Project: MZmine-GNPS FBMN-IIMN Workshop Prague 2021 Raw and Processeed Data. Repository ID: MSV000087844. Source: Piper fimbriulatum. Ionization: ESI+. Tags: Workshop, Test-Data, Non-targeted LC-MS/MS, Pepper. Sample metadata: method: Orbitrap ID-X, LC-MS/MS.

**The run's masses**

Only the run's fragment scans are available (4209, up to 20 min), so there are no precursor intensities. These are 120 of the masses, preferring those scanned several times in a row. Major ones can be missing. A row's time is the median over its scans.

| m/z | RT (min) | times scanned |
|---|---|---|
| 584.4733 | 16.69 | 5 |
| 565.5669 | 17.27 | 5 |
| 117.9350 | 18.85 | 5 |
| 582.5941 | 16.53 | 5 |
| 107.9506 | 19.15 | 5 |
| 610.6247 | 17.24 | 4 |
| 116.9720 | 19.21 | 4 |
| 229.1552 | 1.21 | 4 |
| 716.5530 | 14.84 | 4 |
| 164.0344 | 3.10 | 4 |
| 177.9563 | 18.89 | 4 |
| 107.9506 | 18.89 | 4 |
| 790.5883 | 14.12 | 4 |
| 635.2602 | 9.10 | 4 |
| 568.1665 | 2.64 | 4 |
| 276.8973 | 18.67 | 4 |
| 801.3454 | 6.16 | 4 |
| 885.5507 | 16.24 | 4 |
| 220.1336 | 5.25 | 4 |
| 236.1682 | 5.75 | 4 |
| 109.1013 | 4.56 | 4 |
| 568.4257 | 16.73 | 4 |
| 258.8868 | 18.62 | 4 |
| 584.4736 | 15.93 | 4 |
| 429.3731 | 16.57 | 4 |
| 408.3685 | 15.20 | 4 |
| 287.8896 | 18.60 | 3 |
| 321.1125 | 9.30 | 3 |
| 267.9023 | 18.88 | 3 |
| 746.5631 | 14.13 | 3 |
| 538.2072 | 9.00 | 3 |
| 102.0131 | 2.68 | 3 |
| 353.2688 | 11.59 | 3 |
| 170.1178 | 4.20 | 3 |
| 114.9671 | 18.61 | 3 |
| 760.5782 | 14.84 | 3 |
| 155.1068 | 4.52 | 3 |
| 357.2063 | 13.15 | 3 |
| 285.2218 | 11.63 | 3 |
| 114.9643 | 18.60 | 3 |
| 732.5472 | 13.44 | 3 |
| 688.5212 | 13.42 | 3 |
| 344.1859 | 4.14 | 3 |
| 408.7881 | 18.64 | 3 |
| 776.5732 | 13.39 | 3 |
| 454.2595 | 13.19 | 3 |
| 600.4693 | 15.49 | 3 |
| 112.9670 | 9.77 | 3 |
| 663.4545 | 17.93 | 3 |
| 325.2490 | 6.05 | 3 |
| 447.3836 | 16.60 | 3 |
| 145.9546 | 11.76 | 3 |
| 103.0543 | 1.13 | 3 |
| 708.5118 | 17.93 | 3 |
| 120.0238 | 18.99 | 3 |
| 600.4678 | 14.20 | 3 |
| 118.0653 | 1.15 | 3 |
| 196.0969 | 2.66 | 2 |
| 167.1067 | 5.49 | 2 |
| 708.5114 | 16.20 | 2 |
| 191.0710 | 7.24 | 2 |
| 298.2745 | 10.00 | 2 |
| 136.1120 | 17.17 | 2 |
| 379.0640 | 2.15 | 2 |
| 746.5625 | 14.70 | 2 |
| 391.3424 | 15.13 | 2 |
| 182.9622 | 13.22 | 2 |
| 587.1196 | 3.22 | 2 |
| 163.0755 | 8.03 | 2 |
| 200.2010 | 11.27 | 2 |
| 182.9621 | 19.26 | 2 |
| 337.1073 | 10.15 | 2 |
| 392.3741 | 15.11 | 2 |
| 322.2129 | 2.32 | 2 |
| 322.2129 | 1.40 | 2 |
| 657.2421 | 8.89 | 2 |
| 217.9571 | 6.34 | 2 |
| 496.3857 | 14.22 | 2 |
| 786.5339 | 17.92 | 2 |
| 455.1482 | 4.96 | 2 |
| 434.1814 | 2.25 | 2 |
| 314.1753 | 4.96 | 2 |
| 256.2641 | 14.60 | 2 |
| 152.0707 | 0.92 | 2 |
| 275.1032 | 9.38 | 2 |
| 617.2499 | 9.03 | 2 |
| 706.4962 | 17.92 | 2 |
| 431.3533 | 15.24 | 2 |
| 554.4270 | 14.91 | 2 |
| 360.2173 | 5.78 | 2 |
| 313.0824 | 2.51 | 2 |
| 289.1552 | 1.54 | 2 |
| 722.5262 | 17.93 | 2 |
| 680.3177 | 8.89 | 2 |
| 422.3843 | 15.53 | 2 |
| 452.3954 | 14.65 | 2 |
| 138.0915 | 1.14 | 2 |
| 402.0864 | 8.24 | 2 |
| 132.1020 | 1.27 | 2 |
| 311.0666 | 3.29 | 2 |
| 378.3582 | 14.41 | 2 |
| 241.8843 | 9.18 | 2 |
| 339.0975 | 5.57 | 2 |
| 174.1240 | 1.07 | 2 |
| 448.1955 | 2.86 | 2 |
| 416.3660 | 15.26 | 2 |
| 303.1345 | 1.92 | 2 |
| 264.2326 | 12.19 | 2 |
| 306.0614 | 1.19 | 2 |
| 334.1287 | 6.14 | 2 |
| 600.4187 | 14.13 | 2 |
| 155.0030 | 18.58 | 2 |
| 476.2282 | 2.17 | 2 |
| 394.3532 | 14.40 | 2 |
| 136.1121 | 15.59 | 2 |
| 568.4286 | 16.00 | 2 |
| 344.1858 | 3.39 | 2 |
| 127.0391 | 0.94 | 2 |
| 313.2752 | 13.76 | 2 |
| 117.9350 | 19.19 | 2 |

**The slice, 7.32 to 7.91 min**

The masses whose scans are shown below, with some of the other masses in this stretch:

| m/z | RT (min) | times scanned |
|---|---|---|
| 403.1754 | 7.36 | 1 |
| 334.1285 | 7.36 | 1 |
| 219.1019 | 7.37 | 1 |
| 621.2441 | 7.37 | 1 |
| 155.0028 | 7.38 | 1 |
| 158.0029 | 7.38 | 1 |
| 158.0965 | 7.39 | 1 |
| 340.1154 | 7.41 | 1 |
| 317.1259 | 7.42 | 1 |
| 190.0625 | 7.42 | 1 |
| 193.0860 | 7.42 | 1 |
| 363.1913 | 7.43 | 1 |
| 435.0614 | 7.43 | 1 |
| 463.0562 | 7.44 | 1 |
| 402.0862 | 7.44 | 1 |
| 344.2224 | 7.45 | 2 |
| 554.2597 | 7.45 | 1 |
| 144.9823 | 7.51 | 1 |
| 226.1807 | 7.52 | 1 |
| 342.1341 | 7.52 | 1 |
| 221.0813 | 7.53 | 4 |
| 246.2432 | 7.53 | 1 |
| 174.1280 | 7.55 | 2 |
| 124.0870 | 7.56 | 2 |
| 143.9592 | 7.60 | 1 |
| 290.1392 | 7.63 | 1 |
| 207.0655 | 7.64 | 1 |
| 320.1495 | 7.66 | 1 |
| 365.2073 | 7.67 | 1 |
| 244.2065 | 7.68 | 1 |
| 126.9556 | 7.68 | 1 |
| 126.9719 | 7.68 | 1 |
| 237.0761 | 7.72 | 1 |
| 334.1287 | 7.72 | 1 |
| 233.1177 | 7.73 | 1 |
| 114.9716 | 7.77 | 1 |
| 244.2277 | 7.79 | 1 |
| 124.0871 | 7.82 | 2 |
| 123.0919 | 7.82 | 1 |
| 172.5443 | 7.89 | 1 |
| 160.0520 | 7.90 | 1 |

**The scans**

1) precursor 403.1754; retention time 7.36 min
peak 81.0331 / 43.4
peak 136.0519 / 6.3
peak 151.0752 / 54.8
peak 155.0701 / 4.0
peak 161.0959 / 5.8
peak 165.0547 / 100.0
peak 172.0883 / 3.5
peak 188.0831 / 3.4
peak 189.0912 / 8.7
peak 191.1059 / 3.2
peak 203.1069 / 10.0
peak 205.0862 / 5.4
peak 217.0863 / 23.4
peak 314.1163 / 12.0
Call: Tentatively Magnone a, COc1ccc(C(=O)C2COC(c3ccc(OC)c(OC)c3)C2CO)cc1OC or a related isomer (C22H26O7, [M+H]+).
Fragment ions:
- 81.0331 C5H5O+
- 151.0752 C9H11O2+
- 161.0959 C11H13O+
- 165.0547 C9H9O3+
- 189.0912 C12H13O2+
- 203.1069 C13H15O2+
- 205.0862 C12H13O3+
- 217.0863 C13H13O3+
Ranked candidates for C22H26O7 [M+H]+:
- Magnone a, COc1ccc(C(=O)C2COC(c3ccc(OC)c(OC)c3)C2CO)cc1OC 33%
- not listed 67%

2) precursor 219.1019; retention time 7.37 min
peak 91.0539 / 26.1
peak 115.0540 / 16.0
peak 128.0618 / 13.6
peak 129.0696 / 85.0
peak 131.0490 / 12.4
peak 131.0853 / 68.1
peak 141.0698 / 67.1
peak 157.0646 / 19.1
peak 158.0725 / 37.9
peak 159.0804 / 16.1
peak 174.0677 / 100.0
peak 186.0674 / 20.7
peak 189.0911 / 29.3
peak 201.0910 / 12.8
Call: The ion is C13H15O3+.
Fragment ions:
- 91.0539 C7H7+
- 115.0540 C9H7+
- 128.0618 C10H8+•
- 129.0696 C10H9+ (C3H6O3 lost)
- 131.0490 C9H7O+ (C4H8O2 lost)
- 131.0853 C10H11+ (C3H4O3 lost)
- 141.0698 C11H9+ (C2H6O3 lost)
- 157.0646 C11H9O+ (C2H6O2 lost)
- 158.0725 C11H10O+•
- 159.0804 C11H11O+ (C2H4O2 lost)
- 174.0677 C11H10O2+•
- 186.0674 C12H10O2+•
- 189.0911 C12H13O2+ (CH2O lost)
- 201.0910 C13H13O2+ (H2O lost)

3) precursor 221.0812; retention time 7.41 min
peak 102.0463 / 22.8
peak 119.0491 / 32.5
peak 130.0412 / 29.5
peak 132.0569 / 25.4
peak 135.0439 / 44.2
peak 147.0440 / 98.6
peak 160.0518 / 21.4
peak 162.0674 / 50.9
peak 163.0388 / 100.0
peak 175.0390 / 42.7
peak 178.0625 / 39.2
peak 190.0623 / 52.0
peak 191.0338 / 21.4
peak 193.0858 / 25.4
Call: The ion is C12H13O4+. Class: Cinnamic acids and derivatives. May be an in-source fragment.
Fragment ions:
- 102.0463 C8H6+•
- 119.0491 C8H7O+
- 130.0412 C9H6O+•
- 132.0569 C9H8O+•
- 135.0439 C8H7O2+ (C4H6O2 lost)
- 147.0440 C9H7O2+ (C3H6O2 lost)
- 160.0518 C10H8O2+•
- 162.0674 C10H10O2+•
- 163.0388 C9H7O3+ (C3H6O lost)
- 175.0390 C10H7O3+ (C2H6O lost)
- 178.0625 C10H10O3+•
- 190.0623 C11H10O3+•
- 191.0338 C10H7O4+ (C2H6 lost)
- 193.0858 C11H13O3+ (CO lost)

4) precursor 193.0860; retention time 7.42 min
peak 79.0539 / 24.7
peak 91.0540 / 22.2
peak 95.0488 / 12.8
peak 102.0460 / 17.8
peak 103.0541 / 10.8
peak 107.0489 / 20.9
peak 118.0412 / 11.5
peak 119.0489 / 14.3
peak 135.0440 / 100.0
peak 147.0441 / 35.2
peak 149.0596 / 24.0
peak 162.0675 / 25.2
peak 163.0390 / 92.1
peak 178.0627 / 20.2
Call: The ion is C11H13O3+.
Fragment ions:
- 79.0539 C6H7+
- 91.0540 C7H7+
- 95.0488 C6H7O+ (C5H6O2 lost)
- 102.0460 C8H6+•
- 103.0541 C8H7+ (C3H6O3 lost)
- 107.0489 C7H7O+ (C4H6O2 lost)
- 118.0412 C8H6O+•
- 119.0489 C8H7O+ (C3H6O2 lost)
- 135.0440 C8H7O2+ (C3H6O lost)
- 147.0441 C9H7O2+ (C2H6O lost)
- 149.0596 C9H9O2+ (C2H4O lost)
- 162.0675 C10H10O2+•
- 163.0390 C9H7O3+ (C2H6 lost)
- 178.0627 C10H10O3+•

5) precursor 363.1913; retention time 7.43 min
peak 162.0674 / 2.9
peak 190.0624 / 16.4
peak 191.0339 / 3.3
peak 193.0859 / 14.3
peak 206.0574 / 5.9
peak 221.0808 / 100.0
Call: Tentatively COc1cc(C=CC(=O)NCCCN2CCCC2=O)cc(OC)c1OC (C19H26N2O5, [M+H]+). Class: Cinnamic acids and derivatives.
Fragment ions:
- 190.0624 C11H10O3+•
- 193.0859 C11H13O3+
- 221.0808 C12H13O4+
Ranked candidates for C19H26N2O5 [M+H]+:
- COc1cc(C=CC(=O)NCCCN2CCCC2=O)cc(OC)c1OC 68%
- COc1cc(C=CC(=O)N2CCC(N(C)C)CC2=O)cc(OC)c1OC 3%
- not listed 29%

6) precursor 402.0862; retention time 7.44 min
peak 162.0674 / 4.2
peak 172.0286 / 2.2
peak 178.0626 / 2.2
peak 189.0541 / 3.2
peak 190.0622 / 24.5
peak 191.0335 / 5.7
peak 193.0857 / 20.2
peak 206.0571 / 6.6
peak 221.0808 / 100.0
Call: Probably not a sample metabolite as such: calcium adduct ion, CaC18H20NO7+.

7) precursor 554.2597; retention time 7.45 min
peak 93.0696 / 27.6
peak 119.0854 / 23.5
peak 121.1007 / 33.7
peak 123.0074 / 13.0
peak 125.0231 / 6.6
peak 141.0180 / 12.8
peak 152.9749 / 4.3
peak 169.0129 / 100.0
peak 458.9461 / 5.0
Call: Ranked ion formulas (unconfirmed): C27H40NO11+ 0.84. If right, neutral C27H36O11, [M+NH4]+. If C27H40NO11+: assigned ions: 169.0129 C7H5O5+, 141.0180 C6H5O4+, 125.0231 C6H5O3+, 121.1007 C9H13+, 119.0854 C9H11+, 93.0696 C7H9+.

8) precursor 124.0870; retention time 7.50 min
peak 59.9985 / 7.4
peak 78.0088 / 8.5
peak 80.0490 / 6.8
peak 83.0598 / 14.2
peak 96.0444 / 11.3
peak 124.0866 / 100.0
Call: The ion is C6H10N3+.
Fragment ions:
- 80.0490 C5H6N+ (CH4N2 lost)
- 83.0598 C4H7N2+ (C2H3N lost)
- 124.0866 C6H10N3+ precursor

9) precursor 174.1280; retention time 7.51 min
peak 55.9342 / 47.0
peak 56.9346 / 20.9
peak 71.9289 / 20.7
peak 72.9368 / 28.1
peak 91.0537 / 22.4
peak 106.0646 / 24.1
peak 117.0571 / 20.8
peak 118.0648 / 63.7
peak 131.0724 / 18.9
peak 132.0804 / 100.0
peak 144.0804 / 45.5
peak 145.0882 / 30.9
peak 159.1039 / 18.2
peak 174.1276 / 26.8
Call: C12H16N+; most likely C12H15N as [M+H]+. No structure assigned.
Fragment ions:
- 91.0537 C7H7+ (C5H9N lost)
- 106.0646 C7H8N+ (C5H8 lost)
- 117.0571 C8H7N+•
- 118.0648 C8H8N+ (C4H8 lost)
- 131.0724 C9H9N+•
- 132.0804 C9H10N+ (C3H6 lost)
- 144.0804 C10H10N+ (C2H6 lost)
- 145.0882 C10H11N+•
- 159.1039 C11H13N+•
- 174.1276 C12H16N+ precursor
Ranked candidates for C12H15N [M+H]+:
- 2,2,4-Trimethyl-1,2-dihydroquinoline, CC1=CC(C)(C)Nc2ccccc21 46%
- 2,2,3-trimethyl-1H-quinoline, CC1=Cc2ccccc2NC1(C)C 6%
- not listed 48%

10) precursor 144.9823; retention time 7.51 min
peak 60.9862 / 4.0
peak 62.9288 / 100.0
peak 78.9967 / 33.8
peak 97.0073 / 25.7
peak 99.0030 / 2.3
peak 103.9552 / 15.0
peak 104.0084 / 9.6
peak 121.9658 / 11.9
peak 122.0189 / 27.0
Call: Reads as inorganic or metal-containing ion.

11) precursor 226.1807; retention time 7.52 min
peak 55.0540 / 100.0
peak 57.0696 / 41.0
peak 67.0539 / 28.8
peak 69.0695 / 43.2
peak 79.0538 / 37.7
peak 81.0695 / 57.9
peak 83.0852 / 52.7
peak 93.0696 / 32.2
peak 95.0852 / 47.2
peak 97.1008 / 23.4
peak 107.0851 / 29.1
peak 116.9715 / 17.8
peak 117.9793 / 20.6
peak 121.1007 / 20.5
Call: The ion is C13H24NO2+.
Fragment ions:
- 55.0540 C4H7+
- 57.0696 C4H9+
- 67.0539 C5H7+
- 69.0695 C5H9+
- 79.0538 C6H7+
- 81.0695 C6H9+
- 83.0852 C6H11+
- 93.0696 C7H9+
- 95.0852 C7H11+
- 97.1008 C7H13+
- 107.0851 C8H11+
- 121.1007 C9H13+

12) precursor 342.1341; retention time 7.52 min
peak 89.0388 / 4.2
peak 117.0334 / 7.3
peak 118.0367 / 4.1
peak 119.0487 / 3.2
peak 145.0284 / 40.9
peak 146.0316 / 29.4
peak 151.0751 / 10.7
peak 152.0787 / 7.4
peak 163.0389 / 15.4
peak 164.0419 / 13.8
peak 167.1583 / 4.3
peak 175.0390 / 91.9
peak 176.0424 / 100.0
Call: The ion is C19H20NO5+.
Fragment ions:
- 89.0388 C7H5+
- 117.0334 C8H5O+
- 145.0284 C9H5O2+
- 151.0751 C9H11O2+
- 163.0389 C9H7O3+
- 175.0390 C10H7O3+

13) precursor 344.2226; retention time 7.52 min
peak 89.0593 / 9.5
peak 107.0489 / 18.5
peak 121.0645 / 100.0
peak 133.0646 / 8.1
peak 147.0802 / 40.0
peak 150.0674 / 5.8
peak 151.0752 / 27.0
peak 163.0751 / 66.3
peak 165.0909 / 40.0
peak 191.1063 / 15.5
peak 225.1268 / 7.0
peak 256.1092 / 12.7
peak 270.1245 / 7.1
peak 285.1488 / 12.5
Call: Ion formula probably C21H30NO3+.
Fragment ions:
- 107.0489 C7H7O+
- 121.0645 C8H9O+
- 133.0646 C9H9O+
- 147.0802 C10H11O+
- 151.0752 C9H11O2+
- 163.0751 C10H11O2+
- 165.0909 C10H13O2+
- 191.1063 C12H15O2+
- 225.1268 C16H17O+
- 256.1092 C16H16O3+•
- 285.1488 C18H21O3+ (C3H9N lost)

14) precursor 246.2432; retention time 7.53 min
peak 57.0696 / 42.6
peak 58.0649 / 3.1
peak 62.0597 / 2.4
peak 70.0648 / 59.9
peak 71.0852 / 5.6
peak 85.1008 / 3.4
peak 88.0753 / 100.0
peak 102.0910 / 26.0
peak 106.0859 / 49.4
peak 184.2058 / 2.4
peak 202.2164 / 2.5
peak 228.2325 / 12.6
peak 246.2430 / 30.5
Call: The ion is C14H32NO2+.
Fragment ions:
- 57.0696 C4H9+
- 71.0852 C5H11+
- 228.2325 C14H30NO+ (H2O lost)
- 246.2430 C14H32NO2+ precursor

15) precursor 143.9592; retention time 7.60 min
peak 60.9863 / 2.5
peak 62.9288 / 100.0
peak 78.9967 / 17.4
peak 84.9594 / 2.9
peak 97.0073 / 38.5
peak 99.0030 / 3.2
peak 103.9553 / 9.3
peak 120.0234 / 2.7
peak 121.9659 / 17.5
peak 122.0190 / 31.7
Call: Reads as inorganic or metal-containing ion.

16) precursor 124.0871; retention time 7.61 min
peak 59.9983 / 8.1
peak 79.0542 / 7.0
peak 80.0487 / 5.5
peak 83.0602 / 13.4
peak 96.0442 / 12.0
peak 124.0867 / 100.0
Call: The ion is C6H10N3+.
Fragment ions:
- 80.0487 C5H6N+ (CH4N2 lost)
- 83.0602 C4H7N2+ (C2H3N lost)
- 124.0867 C6H10N3+ precursor

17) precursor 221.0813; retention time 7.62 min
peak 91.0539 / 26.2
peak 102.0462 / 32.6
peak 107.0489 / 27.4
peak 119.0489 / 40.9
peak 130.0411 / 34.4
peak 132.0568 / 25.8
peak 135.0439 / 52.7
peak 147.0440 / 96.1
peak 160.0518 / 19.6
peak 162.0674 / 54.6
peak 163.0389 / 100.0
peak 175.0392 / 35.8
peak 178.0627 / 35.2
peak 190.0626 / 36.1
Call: The ion is C12H13O4+.
Fragment ions:
- 91.0539 C7H7+
- 102.0462 C8H6+•
- 107.0489 C7H7O+
- 119.0489 C8H7O+
- 130.0411 C9H6O+•
- 132.0568 C9H8O+•
- 135.0439 C8H7O2+ (C4H6O2 lost)
- 147.0440 C9H7O2+ (C3H6O2 lost)
- 160.0518 C10H8O2+•
- 162.0674 C10H10O2+•
- 163.0389 C9H7O3+ (C3H6O lost)
- 175.0392 C10H7O3+ (C2H6O lost)
- 178.0627 C10H10O3+•
- 190.0626 C11H10O3+•

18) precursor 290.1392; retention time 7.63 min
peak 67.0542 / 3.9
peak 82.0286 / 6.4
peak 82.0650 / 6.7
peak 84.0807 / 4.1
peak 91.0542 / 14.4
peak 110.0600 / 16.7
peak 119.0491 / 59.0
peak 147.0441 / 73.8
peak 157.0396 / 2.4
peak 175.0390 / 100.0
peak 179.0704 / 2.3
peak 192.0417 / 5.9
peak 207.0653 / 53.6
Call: C16H20NO4+; most likely C16H19NO4 as [M+H]+. No structure assigned. Class: Cinnamic acids and derivatives.
Fragment ions:
- 82.0286 C4H4NO+
- 82.0650 C5H8N+
- 84.0807 C5H10N+
- 91.0542 C7H7+
- 110.0600 C6H8NO+
- 119.0491 C8H7O+
- 147.0441 C9H7O2+
- 175.0390 C10H7O3+
- 207.0653 C11H11O4+ (C5H9N lost)
Ranked candidates for C16H19NO4 [M+H]+:
- COc1cc(C=CC(=O)N2C=CCCC2)cc(OC)c1O (in silico) 16%
- not listed 84%

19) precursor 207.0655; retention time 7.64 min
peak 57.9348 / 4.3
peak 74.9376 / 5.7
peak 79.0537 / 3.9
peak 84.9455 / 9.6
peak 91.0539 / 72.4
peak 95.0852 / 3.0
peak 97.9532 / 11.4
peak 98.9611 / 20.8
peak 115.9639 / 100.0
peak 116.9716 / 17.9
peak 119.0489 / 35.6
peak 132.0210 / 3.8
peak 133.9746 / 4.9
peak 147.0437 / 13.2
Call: The ion is C11H11O4+. Much of the strong signal is not assigned to this ion.

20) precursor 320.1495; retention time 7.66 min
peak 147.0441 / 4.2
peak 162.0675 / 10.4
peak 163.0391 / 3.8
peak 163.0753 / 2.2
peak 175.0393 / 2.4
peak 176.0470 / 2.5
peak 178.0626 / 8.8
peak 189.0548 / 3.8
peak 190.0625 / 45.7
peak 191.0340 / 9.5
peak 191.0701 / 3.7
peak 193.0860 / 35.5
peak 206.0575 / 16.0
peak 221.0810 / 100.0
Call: C17H21NO5, seen as [M+H]+. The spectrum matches Dihydropiplartine, COc1cc(C=CC(=O)N2CCCCC2=O)cc(OC)c1OC (MSI level 2).
Fragment ions:
- 147.0441 C9H7O2+ coumaroyl acylium
- 162.0675 C10H10O2+•
- 163.0391 C9H7O3+ caffeoyl acylium
- 175.0393 C10H7O3+
- 189.0548 C11H9O3+
- 190.0625 C11H10O3+•
- 193.0860 C11H13O3+ (piece *C=Cc1cc(OC)c(OC)c(OC)c1)
- 206.0575 C11H10O4+•
- 221.0810 C12H13O4+ (piece *C(=O)C=Cc1cc(OC)c(OC)c(OC)c1)

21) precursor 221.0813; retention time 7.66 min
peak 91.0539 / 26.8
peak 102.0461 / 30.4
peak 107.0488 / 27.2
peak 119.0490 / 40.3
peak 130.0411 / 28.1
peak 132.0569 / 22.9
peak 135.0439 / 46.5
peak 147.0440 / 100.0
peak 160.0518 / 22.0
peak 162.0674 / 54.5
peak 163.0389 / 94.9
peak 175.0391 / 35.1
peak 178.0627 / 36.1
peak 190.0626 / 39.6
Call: The ion is C12H13O4+. Class: Cinnamic acids and derivatives.
Fragment ions:
- 91.0539 C7H7+
- 102.0461 C8H6+•
- 107.0488 C7H7O+
- 119.0490 C8H7O+
- 130.0411 C9H6O+•
- 132.0569 C9H8O+•
- 135.0439 C8H7O2+ (C4H6O2 lost)
- 147.0440 C9H7O2+ (C3H6O2 lost)
- 160.0518 C10H8O2+•
- 162.0674 C10H10O2+•
- 163.0389 C9H7O3+ (C3H6O lost)
- 175.0391 C10H7O3+ (C2H6O lost)
- 178.0627 C10H10O3+•
- 190.0626 C11H10O3+•

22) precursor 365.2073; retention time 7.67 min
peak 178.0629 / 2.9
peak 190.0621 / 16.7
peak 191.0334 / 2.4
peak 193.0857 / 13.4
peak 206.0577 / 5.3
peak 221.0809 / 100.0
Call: C19H29N2O5+; most likely C19H28N2O5 as [M+H]+. No structure assigned. Class: Cinnamic acids and derivatives.
Fragment ions:
- 190.0621 C11H10O3+•
- 193.0857 C11H13O3+
- 221.0809 C12H13O4+
Ranked candidates for C19H28N2O5 [M+H]+:
- COc1cc(C=CC(=O)NCCCN2CCOCC2)cc(OC)c1OC (in silico) 20%
- not listed 80%

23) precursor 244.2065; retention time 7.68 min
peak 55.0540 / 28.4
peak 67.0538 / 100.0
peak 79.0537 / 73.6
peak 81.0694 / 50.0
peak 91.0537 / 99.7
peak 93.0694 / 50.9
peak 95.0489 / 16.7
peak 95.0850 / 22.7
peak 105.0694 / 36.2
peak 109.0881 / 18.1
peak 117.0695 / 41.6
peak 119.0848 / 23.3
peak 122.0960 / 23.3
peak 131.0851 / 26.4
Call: Ion formula probably C17H26N+.
Fragment ions:
- 55.0540 C4H7+
- 67.0538 C5H7+
- 79.0537 C6H7+
- 81.0694 C6H9+
- 91.0537 C7H7+
- 93.0694 C7H9+
- 95.0850 C7H11+
- 105.0694 C8H9+
- 117.0695 C9H9+
- 119.0848 C9H11+
- 122.0960 C8H12N+
- 131.0851 C10H11+

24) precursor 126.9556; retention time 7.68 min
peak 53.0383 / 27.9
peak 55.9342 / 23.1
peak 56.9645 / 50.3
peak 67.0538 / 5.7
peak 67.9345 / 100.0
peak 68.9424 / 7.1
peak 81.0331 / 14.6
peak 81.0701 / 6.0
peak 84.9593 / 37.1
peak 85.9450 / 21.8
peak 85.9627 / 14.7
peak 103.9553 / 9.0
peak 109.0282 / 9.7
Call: Reads as inorganic or metal-containing ion.

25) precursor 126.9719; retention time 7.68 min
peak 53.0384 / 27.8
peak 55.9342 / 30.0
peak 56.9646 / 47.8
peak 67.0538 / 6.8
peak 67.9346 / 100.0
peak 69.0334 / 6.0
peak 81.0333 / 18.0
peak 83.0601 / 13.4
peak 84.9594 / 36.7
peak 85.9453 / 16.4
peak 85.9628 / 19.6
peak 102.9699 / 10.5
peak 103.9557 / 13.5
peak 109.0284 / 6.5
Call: Reads as inorganic or metal-containing ion.

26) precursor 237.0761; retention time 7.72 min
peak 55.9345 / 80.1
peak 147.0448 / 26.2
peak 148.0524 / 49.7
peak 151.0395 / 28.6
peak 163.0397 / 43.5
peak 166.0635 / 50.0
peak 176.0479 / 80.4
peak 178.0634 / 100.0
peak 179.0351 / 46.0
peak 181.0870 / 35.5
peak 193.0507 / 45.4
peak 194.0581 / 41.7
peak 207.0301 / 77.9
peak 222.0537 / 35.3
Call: The ion is C12H13O5+. A better scan would help confirm this.

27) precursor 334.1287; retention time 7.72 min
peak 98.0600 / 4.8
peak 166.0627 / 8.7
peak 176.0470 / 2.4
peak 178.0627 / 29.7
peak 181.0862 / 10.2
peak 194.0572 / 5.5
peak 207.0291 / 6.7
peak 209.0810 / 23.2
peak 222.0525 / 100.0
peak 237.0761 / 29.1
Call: The ion is C17H20NO6+. Class: Cinnamic acids and derivatives.
Fragment ions:
- 98.0600 C5H8NO+
- 178.0627 C10H10O3+•
- 181.0862 C10H13O3+
- 207.0291 C10H7O5+
- 209.0810 C11H13O4+
- 222.0525 C11H10O5+•
- 237.0761 C12H13O5+ (C5H7NO lost)

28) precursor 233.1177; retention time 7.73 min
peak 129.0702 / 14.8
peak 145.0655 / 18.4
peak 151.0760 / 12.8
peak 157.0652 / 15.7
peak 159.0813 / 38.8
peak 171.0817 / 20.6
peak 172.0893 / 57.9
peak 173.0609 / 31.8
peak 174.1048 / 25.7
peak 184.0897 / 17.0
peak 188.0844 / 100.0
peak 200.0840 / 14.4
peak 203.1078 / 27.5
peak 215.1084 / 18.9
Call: Ion formula probably C14H17O3+. This spectrum alone may not be enough to confirm it.

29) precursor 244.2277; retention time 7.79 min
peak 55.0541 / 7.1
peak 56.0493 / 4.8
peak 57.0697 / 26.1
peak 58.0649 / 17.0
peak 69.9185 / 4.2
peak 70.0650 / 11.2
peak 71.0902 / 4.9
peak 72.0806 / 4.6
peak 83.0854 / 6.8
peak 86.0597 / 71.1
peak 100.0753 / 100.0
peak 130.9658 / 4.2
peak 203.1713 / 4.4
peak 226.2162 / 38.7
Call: C14H30NO2+; most likely C14H29NO2 as [M+H]+. No structure assigned.
Fragment ions:
- 55.0541 C4H7+
- 56.0493 C3H6N+
- 57.0697 C4H9+
- 58.0649 C3H8N+
- 70.0650 C4H8N+
- 72.0806 C4H10N+
- 83.0854 C6H11+
- 86.0597 C4H8NO+
- 100.0753 C5H10NO+
- 226.2162 C14H28NO+ (H2O lost)

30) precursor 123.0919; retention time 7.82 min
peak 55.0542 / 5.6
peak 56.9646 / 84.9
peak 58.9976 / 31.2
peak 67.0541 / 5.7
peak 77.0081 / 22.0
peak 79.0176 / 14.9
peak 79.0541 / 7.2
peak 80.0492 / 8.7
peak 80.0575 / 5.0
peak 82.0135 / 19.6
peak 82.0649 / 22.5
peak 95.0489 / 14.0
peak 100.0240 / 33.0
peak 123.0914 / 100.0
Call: Low-mass fragments fit 82.0649 C5H8N+, 80.0492 C5H6N+, 79.0541 C6H7+, 67.0541 C5H7+, 55.0542 C4H7+.

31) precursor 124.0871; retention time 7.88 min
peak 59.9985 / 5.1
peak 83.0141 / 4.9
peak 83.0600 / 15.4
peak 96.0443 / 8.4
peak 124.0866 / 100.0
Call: The ion is C6H10N3+.
Fragment ions:
- 83.0600 C4H7N2+ (C2H3N lost)
- 124.0866 C6H10N3+ precursor

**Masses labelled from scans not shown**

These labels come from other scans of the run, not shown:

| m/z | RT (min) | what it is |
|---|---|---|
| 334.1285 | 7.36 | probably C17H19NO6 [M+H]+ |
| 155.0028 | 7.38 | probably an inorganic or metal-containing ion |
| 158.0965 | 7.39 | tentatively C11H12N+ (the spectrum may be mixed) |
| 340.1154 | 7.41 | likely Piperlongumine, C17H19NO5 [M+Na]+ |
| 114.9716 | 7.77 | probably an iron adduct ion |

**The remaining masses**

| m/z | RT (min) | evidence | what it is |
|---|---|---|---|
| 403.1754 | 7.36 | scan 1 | tentatively Magnone a or an isomer, C22H26O7 [M+H]+ |
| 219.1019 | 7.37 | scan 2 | C13H15O3+ |
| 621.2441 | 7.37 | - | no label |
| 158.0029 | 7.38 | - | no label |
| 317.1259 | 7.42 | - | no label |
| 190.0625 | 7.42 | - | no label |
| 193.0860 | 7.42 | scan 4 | C11H13O3+ |
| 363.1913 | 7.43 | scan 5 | tentatively COc1cc(C=CC(=O)NCCCN2CCCC2=O)cc(OC)c1OC, C19H26N2O5 [M+H]+ |
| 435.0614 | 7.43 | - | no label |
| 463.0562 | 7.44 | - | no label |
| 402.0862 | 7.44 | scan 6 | probably a calcium adduct ion |
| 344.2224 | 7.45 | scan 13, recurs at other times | tentatively C21H30NO3+ (perhaps background, or a peak's tail) |
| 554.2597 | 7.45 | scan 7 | no label |
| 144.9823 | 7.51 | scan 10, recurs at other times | probably an inorganic or metal-containing ion (perhaps background, or a peak's tail) |
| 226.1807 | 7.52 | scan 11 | C13H24NO2+ |
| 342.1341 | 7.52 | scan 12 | C19H20NO5+ |
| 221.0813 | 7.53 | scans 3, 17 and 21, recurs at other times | C12H13O4+ (perhaps background, or a peak's tail) |
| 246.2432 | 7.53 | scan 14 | C14H32NO2+ |
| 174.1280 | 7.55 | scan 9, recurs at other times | probably C12H15N [M+H]+ (perhaps background, or a peak's tail) |
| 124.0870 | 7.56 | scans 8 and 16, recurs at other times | C6H10N3+ (perhaps background, or a peak's tail) |
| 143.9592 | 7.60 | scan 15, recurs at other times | probably an inorganic or metal-containing ion (perhaps background, or a peak's tail) |
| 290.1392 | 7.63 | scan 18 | probably C16H19NO4 [M+H]+ |
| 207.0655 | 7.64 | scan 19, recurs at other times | probably C11H11O4+ (the spectrum may be mixed) (perhaps background, or a peak's tail) |
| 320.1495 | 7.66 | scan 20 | putatively Dihydropiplartine, C17H21NO5 [M+H]+ |
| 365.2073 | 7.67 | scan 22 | probably C19H28N2O5 [M+H]+ |
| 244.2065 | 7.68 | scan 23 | tentatively C17H26N+ |
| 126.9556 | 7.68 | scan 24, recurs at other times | probably an inorganic or metal-containing ion (perhaps background, or a peak's tail) |
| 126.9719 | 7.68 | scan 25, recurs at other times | probably an inorganic or metal-containing ion (perhaps background, or a peak's tail) |
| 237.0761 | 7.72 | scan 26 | probably C12H13O5+ |
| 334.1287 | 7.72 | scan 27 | C17H20NO6+ |
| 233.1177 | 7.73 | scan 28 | tentatively C14H17O3+ |
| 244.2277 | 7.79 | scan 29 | probably C14H29NO2 [M+H]+ |
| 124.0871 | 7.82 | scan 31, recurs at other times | C6H10N3+ (perhaps background, or a peak's tail) |
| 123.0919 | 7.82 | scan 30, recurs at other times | no label (perhaps background, or a peak's tail) |
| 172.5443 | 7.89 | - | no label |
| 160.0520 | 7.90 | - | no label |